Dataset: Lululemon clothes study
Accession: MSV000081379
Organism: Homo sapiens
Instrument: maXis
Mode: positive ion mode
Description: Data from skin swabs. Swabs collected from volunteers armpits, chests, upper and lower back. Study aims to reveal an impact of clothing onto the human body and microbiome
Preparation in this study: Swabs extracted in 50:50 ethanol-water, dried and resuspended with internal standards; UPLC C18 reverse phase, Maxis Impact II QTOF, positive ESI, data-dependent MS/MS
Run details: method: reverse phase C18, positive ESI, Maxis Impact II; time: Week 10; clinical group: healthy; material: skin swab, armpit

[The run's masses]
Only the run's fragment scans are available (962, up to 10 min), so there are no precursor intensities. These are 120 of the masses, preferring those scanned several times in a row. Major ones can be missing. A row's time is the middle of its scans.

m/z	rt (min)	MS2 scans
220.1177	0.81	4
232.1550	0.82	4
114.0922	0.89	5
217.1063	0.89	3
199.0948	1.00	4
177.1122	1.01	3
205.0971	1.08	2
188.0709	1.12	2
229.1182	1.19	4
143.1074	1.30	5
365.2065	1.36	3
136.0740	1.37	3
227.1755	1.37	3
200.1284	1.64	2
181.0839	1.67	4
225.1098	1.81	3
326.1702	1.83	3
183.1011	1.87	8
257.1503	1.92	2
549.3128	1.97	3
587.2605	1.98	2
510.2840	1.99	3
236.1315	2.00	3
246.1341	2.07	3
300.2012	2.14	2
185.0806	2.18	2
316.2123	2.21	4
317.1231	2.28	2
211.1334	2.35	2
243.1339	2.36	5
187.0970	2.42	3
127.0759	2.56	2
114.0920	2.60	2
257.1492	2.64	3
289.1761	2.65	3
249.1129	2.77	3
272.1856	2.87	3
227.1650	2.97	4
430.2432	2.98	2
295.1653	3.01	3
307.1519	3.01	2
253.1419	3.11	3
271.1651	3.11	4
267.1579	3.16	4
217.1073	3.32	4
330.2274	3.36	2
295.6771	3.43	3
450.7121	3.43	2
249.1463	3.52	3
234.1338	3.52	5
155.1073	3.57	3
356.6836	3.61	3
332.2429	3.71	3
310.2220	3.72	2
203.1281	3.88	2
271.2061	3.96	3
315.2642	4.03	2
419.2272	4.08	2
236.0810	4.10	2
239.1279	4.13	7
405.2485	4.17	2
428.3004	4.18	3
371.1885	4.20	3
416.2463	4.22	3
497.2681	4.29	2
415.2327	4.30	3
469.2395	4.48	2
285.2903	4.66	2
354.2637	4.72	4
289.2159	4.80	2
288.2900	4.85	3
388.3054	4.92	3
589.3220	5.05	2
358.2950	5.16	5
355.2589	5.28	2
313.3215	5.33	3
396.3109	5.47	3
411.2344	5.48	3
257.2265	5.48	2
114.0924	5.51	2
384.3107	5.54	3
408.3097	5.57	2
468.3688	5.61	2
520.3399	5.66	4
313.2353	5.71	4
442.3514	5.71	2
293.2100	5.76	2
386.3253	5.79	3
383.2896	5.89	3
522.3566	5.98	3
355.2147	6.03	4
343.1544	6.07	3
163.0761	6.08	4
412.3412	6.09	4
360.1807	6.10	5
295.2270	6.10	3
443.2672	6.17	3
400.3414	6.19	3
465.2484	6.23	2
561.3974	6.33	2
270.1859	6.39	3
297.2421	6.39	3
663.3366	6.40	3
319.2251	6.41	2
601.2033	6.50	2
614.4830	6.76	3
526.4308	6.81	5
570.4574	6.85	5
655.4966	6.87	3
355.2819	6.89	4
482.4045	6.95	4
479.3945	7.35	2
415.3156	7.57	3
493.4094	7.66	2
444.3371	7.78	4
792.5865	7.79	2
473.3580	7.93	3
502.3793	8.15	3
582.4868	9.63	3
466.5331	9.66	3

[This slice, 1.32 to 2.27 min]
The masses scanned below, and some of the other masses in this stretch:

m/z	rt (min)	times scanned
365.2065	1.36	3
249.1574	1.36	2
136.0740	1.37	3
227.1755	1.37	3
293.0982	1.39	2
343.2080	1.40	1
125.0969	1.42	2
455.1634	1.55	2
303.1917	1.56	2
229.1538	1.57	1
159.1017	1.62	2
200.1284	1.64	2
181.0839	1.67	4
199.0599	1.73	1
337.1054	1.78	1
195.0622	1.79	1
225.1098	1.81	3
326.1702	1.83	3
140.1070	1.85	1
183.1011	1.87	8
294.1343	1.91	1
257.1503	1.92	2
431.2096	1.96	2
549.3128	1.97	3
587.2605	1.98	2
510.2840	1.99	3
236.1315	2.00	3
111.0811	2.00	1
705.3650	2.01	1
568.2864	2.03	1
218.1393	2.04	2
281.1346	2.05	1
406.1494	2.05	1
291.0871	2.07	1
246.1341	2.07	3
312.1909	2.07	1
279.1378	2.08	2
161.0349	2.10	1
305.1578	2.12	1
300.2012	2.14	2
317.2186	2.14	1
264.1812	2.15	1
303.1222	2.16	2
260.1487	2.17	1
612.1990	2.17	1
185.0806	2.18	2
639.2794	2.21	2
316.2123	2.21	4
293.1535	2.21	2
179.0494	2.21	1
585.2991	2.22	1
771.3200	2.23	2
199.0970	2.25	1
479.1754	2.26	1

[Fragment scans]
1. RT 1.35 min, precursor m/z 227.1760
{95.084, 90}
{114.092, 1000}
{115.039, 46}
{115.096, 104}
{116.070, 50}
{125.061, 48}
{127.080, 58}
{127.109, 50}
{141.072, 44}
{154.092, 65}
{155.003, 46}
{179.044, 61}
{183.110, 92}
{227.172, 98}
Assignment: The ion is C12H23N2O2+. A better scan would help confirm this. Estimated probability 0.97.
Peak formulas, by exact mass:
- m/z 95.084 C7H11+ (C5H12N2O2 lost)
- m/z 114.092 C6H12NO+ (C6H11NO lost)
- m/z 116.070 C5H10NO2+ (C7H13N lost)
- m/z 125.061 C7H9O2+ (C5H14N2 lost)

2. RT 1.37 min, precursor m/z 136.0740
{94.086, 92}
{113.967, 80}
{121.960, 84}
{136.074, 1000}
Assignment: Best ion formula, uncertain: C6H11NNaO+. A better scan would help confirm this.

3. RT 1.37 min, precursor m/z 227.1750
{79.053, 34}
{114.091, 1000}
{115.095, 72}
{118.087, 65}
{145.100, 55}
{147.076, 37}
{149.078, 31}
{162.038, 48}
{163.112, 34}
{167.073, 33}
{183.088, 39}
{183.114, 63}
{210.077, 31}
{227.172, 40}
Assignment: The ion is C12H23N2O2+. A better scan would help confirm this. Estimated probability 0.97.
Peak formulas, by exact mass:
- m/z 114.091 C6H12NO+ (C6H11NO lost)
- m/z 118.087 C5H12NO2+ (C7H11N lost)
- m/z 145.100 C11H13+
- m/z 183.114 C9H15N2O2+ (C3H8 lost)

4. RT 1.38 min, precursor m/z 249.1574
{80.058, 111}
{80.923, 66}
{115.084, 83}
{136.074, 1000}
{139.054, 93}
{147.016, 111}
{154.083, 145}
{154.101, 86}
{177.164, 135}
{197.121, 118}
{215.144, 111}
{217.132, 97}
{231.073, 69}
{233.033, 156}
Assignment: The ion is C12H22N2NaO2+. A better scan would help confirm this. Estimated probability 0.98.
Peak formulas, by exact mass:
- m/z 136.074 C6H11NNaO+ (C6H11NO lost)
- m/z 154.083 C6H13NNaO2+ (C6H9N lost)
- m/z 217.132 C11H18N2NaO+ (CH4O lost)

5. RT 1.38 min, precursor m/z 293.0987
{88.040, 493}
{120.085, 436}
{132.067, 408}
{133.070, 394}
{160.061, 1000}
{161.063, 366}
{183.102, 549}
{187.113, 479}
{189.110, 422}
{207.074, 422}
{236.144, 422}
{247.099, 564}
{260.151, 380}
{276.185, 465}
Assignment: By mass alone: 88.040 C3H6NO2+.

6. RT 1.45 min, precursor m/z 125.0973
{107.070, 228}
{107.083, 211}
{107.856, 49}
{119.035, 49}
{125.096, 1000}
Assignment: Best ion formula, uncertain: C8H13O+. A better scan would help confirm this.

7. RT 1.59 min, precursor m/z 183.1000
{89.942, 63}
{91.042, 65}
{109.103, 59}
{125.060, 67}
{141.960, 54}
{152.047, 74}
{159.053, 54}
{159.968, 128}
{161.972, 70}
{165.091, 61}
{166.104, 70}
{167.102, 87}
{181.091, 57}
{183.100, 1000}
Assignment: Best ion formula, uncertain: C8H16NaO3+. A better scan would help confirm this.

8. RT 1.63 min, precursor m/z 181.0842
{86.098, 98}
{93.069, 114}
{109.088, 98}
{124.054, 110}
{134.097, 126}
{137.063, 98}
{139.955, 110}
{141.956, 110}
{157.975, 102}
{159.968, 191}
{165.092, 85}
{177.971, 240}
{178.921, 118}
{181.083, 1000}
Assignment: Likely inorganic or metal-containing ion. A better scan would help confirm this. Estimated probability 0.75.

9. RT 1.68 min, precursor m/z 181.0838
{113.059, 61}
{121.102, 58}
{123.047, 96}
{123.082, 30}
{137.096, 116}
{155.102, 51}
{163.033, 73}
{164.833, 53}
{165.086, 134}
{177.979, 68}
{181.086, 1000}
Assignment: Best ion formula, uncertain: C8H14NaO3+. This ion alone may not settle the call.

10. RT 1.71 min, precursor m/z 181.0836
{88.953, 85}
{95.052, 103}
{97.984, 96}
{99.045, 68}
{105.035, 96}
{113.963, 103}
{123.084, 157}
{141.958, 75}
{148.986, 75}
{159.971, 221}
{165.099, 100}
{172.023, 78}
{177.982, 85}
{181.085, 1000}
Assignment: Best ion formula, uncertain: C8H14NaO3+. This ion alone may not settle the call.

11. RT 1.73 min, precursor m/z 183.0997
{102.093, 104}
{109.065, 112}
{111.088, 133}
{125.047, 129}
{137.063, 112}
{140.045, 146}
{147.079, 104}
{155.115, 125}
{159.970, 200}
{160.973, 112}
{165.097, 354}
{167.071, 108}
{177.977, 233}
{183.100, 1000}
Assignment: The ion is C10H15O3+. A better scan would help confirm this.

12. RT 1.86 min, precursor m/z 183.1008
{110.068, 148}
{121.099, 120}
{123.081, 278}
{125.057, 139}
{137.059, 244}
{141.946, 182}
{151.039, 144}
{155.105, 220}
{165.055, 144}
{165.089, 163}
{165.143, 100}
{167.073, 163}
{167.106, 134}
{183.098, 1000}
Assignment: Neutral losses: H2O to 165.089, C2H6O to 137.059, C2H4O2 to 123.081.

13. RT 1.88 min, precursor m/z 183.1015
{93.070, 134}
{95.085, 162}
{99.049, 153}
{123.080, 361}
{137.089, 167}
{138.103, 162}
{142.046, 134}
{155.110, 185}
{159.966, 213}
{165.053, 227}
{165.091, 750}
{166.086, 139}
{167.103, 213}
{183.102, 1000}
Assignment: Ion C10H15O3+, likely [M+H]+ of C10H14O3; structure open.

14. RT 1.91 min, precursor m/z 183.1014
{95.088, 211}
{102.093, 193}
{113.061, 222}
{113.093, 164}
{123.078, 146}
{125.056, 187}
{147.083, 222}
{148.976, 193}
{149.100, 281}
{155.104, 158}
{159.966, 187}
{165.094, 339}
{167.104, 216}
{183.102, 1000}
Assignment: Best ion formula, uncertain: C10H15O3+. Some main peaks are unassigned, so the spectrum may be mixed.

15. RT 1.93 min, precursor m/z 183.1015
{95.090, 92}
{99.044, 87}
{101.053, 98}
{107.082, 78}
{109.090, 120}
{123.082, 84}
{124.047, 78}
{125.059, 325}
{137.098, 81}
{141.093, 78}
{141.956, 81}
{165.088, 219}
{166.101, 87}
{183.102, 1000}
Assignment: Ion C10H15O3+, likely [M+H]+ of C10H14O3; structure open.

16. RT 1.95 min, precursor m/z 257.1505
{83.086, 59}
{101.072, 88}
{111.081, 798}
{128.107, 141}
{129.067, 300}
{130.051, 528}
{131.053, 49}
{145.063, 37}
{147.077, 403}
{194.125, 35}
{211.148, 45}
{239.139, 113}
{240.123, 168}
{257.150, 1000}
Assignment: Ion C12H21N2O4+, likely [M+H]+ of C12H20N2O4; structure open. Estimated probability 0.71. Likely class: Carboxylic acids and derivatives.
Peak formulas, by exact mass:
- m/z 83.086 C6H11+ (C6H10N2O4 lost)
- m/z 101.072 C4H9N2O+ (C8H12O3 lost)
- m/z 111.081 C7H11O+ (C5H10N2O3 lost)
- m/z 128.107 C7H14NO+ (C5H7NO3 lost)
- m/z 129.067 C5H9N2O2+ (C7H12O2 lost)
- m/z 130.051 C5H8NO3+ (C7H13NO lost)
- m/z 145.063 C5H9N2O3+ (C7H12O lost)
- m/z 147.077 C5H11N2O3+ (C7H10O lost)
- m/z 239.139 C12H19N2O3+ (H2O lost)
- m/z 240.123 C12H18NO4+ (NH3 lost)
- m/z 257.150 C12H21N2O4+ precursor
Candidates for C12H20N2O4 [M+H]+, with the chance of each:
- N(2)-[(2E)-3-methylhex-2-enoyl]-glutamine, CCCC(C)=CC(=O)NC(CCC(N)=O)C(=O)O: 0.17
- 5-amino-2-(hept-2-enoylamino)-5-oxopentanoic acid, CCCCC=CC(=O)NC(CCC(N)=O)C(=O)O (in silico): 0.06
- something else: 0.77

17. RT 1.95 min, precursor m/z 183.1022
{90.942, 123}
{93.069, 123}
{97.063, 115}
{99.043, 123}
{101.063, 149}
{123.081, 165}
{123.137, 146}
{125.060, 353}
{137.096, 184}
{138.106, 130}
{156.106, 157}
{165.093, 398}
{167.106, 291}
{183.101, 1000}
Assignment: Ion C10H15O3+, likely [M+H]+ of C10H14O3; structure open. Estimated probability 0.86.
Peak formulas, by exact mass:
- m/z 93.069 C7H9+ (C3H6O3 lost)
- m/z 97.063 C6H9O+ (C4H6O2 lost)
- m/z 99.043 C5H7O2+ (C5H8O lost)
- m/z 123.081 C8H11O+ (C2H4O2 lost)
- m/z 125.060 C7H9O2+ (C3H6O lost)
- m/z 137.096 C9H13O+ (CH2O2 lost)
- m/z 165.093 C10H13O2+ (H2O lost)
- m/z 183.101 C10H15O3+ precursor

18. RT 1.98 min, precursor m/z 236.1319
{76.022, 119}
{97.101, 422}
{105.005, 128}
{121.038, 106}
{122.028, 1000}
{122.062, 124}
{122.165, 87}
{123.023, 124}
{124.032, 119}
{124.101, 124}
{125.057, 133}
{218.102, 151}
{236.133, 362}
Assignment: Ion C10H22NO3S+, likely [M+H]+ of C10H21NO3S; structure open. Estimated probability 0.71.
Peak formulas, by exact mass:
- m/z 76.022 C2H6NS+ (C8H16O3 lost)
- m/z 97.101 C7H13+ (C3H9NO3S lost)
- m/z 122.028 C3H8NO2S+ (C7H14O lost)
- m/z 122.062 C7H8NO+
- m/z 236.133 C10H22NO3S+ precursor
Candidates for C10H21NO3S [M+H]+, with the chance of each:
- S-(1-hydroxy-3-methylhexan-3-yl)-cysteine, CCCC(C)(CCO)SCC(N)C(=O)O: 0.13
- something else: 0.87

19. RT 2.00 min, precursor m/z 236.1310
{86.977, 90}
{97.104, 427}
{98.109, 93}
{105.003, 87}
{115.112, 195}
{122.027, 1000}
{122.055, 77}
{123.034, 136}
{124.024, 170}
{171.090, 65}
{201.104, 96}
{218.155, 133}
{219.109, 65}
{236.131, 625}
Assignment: Best ion formula, uncertain: C10H22NO3S+. A better scan would help confirm this. Estimated probability 0.79.
Peak formulas, by exact mass:
- m/z 115.112 C7H15O+ (C3H7NO2S lost)
- m/z 122.027 C3H8NO2S+ (C7H14O lost)
- m/z 236.131 C10H22NO3S+ precursor

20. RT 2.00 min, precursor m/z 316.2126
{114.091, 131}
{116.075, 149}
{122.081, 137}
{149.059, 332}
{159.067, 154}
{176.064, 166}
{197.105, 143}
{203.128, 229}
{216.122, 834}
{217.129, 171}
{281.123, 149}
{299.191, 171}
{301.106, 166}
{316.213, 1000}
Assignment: Ion C16H30NO5+, likely [M+H]+ of C16H29NO5; structure open. A better scan would help confirm this. Estimated probability 0.70.
Peak formulas, by exact mass:
- m/z 114.091 C6H12NO+
- m/z 122.081 C4H12NO3+ (C12H18O2 lost)
- m/z 149.059 C9H9O2+
- m/z 203.128 C10H19O4+ (C6H11NO lost)
- m/z 216.122 C10H18NO4+ (C6H12O lost)
- m/z 316.213 C16H30NO5+ precursor
Candidates for C16H29NO5 [M+H]+, with the chance of each:
- COC(=O)CCC(=O)OCCN1C(C)(C)CC(O)CC1(C)C: 0.29
- C=C(CC(=O)OC)OOCCN1C(C)(C)CC(O)CC1(C)C: 0.06
- COC(=O)CCC(=O)OCCN1C(C)(C)CCC(O)C1(C)C: 0.04
- something else: 0.61

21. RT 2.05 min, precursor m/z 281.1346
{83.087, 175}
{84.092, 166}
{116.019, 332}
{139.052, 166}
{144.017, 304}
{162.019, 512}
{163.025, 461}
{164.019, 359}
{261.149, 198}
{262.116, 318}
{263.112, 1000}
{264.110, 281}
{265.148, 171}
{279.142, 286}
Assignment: Neutral losses: NH3 to 264.110. By mass alone: 83.087 C6H11+.

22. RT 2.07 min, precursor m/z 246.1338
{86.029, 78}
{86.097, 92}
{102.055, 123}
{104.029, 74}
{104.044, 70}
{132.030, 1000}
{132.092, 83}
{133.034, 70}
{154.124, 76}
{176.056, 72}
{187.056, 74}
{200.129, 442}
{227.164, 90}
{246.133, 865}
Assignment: Best ion formula, uncertain: C11H20NO5+. A better scan would help confirm this. Estimated probability 0.68.
Peak formulas, by exact mass:
- m/z 86.097 C5H12N+ (C6H8O5 lost)
- m/z 102.055 C4H8NO2+ (C7H12O3 lost)
- m/z 132.030 C4H6NO4+ (C7H14O lost)
- m/z 154.124 C9H16NO+ (C2H4O4 lost)
- m/z 176.056 C6H10NO5+ (C5H10 lost)
- m/z 200.129 C10H18NO3+ (CH2O2 lost)
- m/z 246.133 C11H20NO5+ precursor

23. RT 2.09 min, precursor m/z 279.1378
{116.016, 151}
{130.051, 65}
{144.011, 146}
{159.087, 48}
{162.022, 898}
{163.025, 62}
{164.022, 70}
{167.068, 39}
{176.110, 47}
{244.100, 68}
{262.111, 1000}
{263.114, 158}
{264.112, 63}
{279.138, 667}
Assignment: Ion C11H23N2O4S+, likely [M+H]+ of C11H22N2O4S; structure open. Estimated probability 0.75. Likely class: Carboxylic acids and derivatives.
Peak formulas, by exact mass:
- m/z 116.016 C4H6NOS+ (C7H17NO3 lost)
- m/z 130.051 C5H8NO3+ (C6H15NOS lost)
- m/z 144.011 C5H6NO2S+
- m/z 162.022 C5H8NO3S+ (C6H15NO lost)
- m/z 176.110 C8H18NOS+ (C3H5NO3 lost)
- m/z 244.100 C11H18NO3S+ (H2O + NH3 lost)
- m/z 262.111 C11H20NO4S+ (NH3 lost)
- m/z 279.138 C11H23N2O4S+ precursor

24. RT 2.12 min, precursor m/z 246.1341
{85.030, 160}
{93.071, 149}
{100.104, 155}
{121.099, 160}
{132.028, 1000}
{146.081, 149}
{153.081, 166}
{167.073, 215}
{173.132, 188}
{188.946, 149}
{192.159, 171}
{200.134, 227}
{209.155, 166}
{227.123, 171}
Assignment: Best ion formula, uncertain: C11H20NO5+. A better scan would help confirm this.

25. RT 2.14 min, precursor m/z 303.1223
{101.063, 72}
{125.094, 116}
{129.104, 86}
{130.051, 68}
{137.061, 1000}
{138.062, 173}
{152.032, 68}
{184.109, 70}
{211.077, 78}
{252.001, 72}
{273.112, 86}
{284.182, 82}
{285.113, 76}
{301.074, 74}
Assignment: Best ion formula, uncertain: C17H19O5+. Estimated probability 0.79.
Peak formulas, by exact mass:
- m/z 125.094 C8H13O+ (C9H6O4 lost)
- m/z 137.061 C8H9O2+ (C9H10O3 lost)
- m/z 211.077 C14H11O2+ (C3H8O3 lost)
- m/z 273.112 C16H17O4+ (CH2O lost)
- m/z 285.113 C17H17O4+ (H2O lost)

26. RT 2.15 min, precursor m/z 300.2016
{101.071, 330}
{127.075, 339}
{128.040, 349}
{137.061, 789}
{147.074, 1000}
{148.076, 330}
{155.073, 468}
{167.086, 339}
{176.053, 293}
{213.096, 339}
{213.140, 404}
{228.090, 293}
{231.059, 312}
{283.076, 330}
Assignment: The ion is C12H30NO7+. A better scan would help confirm this. Some main peaks are unassigned, so the spectrum may be mixed.

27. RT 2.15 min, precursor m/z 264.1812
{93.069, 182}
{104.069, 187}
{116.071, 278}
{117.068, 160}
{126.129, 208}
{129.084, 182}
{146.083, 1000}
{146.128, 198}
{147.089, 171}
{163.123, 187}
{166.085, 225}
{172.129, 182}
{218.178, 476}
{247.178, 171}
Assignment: Neutral losses: CH2O2 to 218.178. By mass alone: 146.128 C6H16N3O+, 126.129 C8H16N+, 116.071 C5H10NO2+, 104.069 C4H10NO2+.

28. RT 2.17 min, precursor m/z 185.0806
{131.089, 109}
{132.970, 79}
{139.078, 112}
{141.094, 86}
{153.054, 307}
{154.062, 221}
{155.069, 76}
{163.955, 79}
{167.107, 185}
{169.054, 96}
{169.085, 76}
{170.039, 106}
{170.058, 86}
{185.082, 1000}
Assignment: Ion C9H13O4+, likely [M+H]+ of C9H12O4; structure open.

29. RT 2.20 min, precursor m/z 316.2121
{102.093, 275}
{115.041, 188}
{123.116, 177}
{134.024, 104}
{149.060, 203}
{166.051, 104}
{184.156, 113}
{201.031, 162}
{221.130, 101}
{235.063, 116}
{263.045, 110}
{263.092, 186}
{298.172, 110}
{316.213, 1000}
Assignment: The ion is C16H30NO5+. A better scan would help confirm this.

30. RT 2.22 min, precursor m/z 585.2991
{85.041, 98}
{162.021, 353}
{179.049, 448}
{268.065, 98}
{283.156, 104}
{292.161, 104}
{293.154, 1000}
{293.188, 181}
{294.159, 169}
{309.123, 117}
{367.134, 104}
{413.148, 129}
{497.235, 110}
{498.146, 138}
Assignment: The ion at 293.154 would be the monomer if this is a proton-bound dimer. By mass alone: 85.041 C3H5N2O+.

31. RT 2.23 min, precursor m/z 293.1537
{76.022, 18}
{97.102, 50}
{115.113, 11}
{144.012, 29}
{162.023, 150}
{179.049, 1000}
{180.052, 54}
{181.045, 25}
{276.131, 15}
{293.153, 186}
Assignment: [M+H]+ of C12H24N2O4S; probably S-(1-hydroxy-3-methylhexan-3-yl)-cysteinylglycine, CCCC(C)(CCO)SCC(N)C(=O)NCC(=O)O or a near isomer. Estimated probability 0.73. Likely class: Carboxylic acids and derivatives.
Peak formulas, by exact mass:
- m/z 97.102 C7H13+ (C5H12N2O4S lost)
- m/z 162.023 C5H8NO3S+ (C7H17NO lost)
- m/z 179.049 C5H11N2O3S+ (C7H14O lost)
- m/z 293.153 C12H25N2O4S+ precursor

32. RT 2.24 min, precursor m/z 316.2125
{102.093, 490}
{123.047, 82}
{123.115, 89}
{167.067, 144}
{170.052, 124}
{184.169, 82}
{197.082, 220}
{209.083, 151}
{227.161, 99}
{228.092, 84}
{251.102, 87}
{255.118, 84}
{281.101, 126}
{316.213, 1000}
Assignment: The ion is C16H30NO5+. A better scan would help confirm this.

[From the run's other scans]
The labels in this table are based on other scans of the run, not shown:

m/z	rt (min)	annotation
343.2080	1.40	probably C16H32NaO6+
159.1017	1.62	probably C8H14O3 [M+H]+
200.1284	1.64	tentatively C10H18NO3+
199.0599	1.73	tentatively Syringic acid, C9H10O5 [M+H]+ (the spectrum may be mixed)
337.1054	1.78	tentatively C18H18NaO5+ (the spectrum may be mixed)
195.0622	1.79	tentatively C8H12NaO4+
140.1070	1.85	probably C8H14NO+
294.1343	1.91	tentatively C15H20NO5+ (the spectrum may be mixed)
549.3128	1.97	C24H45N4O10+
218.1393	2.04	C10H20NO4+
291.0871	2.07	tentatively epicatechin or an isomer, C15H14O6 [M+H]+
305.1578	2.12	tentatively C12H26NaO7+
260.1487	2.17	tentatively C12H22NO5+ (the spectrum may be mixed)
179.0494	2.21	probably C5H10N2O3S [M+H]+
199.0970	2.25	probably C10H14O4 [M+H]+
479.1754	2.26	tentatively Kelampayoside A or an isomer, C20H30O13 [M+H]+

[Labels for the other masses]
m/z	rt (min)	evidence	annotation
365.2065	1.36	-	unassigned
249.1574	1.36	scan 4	probably C12H22N2NaO2+
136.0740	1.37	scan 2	tentatively C6H11NNaO+
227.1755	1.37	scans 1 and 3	probably C12H23N2O2+
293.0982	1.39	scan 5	unassigned
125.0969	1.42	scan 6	tentatively C8H13O+
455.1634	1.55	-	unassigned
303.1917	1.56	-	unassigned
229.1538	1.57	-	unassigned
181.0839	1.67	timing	probably [M+Na]+ of the molecule that gives 159.1017 (C8H14O3)
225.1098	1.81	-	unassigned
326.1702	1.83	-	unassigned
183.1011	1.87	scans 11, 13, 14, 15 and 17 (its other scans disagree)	probably C10H14O3 [M+H]+
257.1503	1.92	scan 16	probably C12H20N2O4 [M+H]+
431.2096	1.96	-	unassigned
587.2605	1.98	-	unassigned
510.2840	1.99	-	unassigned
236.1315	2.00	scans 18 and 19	probably C10H21NO3S [M+H]+
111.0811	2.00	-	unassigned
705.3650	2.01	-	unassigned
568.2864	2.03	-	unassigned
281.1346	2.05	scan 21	unassigned
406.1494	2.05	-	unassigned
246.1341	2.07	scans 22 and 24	tentatively C11H20NO5+
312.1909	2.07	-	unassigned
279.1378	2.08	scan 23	probably C11H22N2O4S [M+H]+
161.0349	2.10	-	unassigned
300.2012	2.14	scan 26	probably C12H30NO7+ (the spectrum may be mixed)
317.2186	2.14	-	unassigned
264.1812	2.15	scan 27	unassigned
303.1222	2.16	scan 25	tentatively C17H19O5+
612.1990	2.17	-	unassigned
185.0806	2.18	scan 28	probably C9H12O4 [M+H]+
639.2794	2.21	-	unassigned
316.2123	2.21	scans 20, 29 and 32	probably C16H29NO5 [M+H]+
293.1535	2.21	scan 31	likely S-(1-hydroxy-3-methylhexan-3-yl)-cysteinylglycine or an isomer, C12H24N2O4S [M+H]+
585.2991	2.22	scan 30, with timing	probably [2M+H]+ of the molecule that gives 293.1535 (C12H24N2O4S)
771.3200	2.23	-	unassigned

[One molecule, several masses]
- At 1.62 min, 2 masses probably come from one molecule, C8H14O3: 159.1017 [M+H]+ and 181.0839 [M+Na]+.
- At 2.21 min, 2 masses probably come from one molecule, likely S-(1-hydroxy-3-methylhexan-3-yl)-cysteinylglycine or an isomer (C12H24N2O4S): 293.1535 [M+H]+ and 585.2991 [2M+H]+.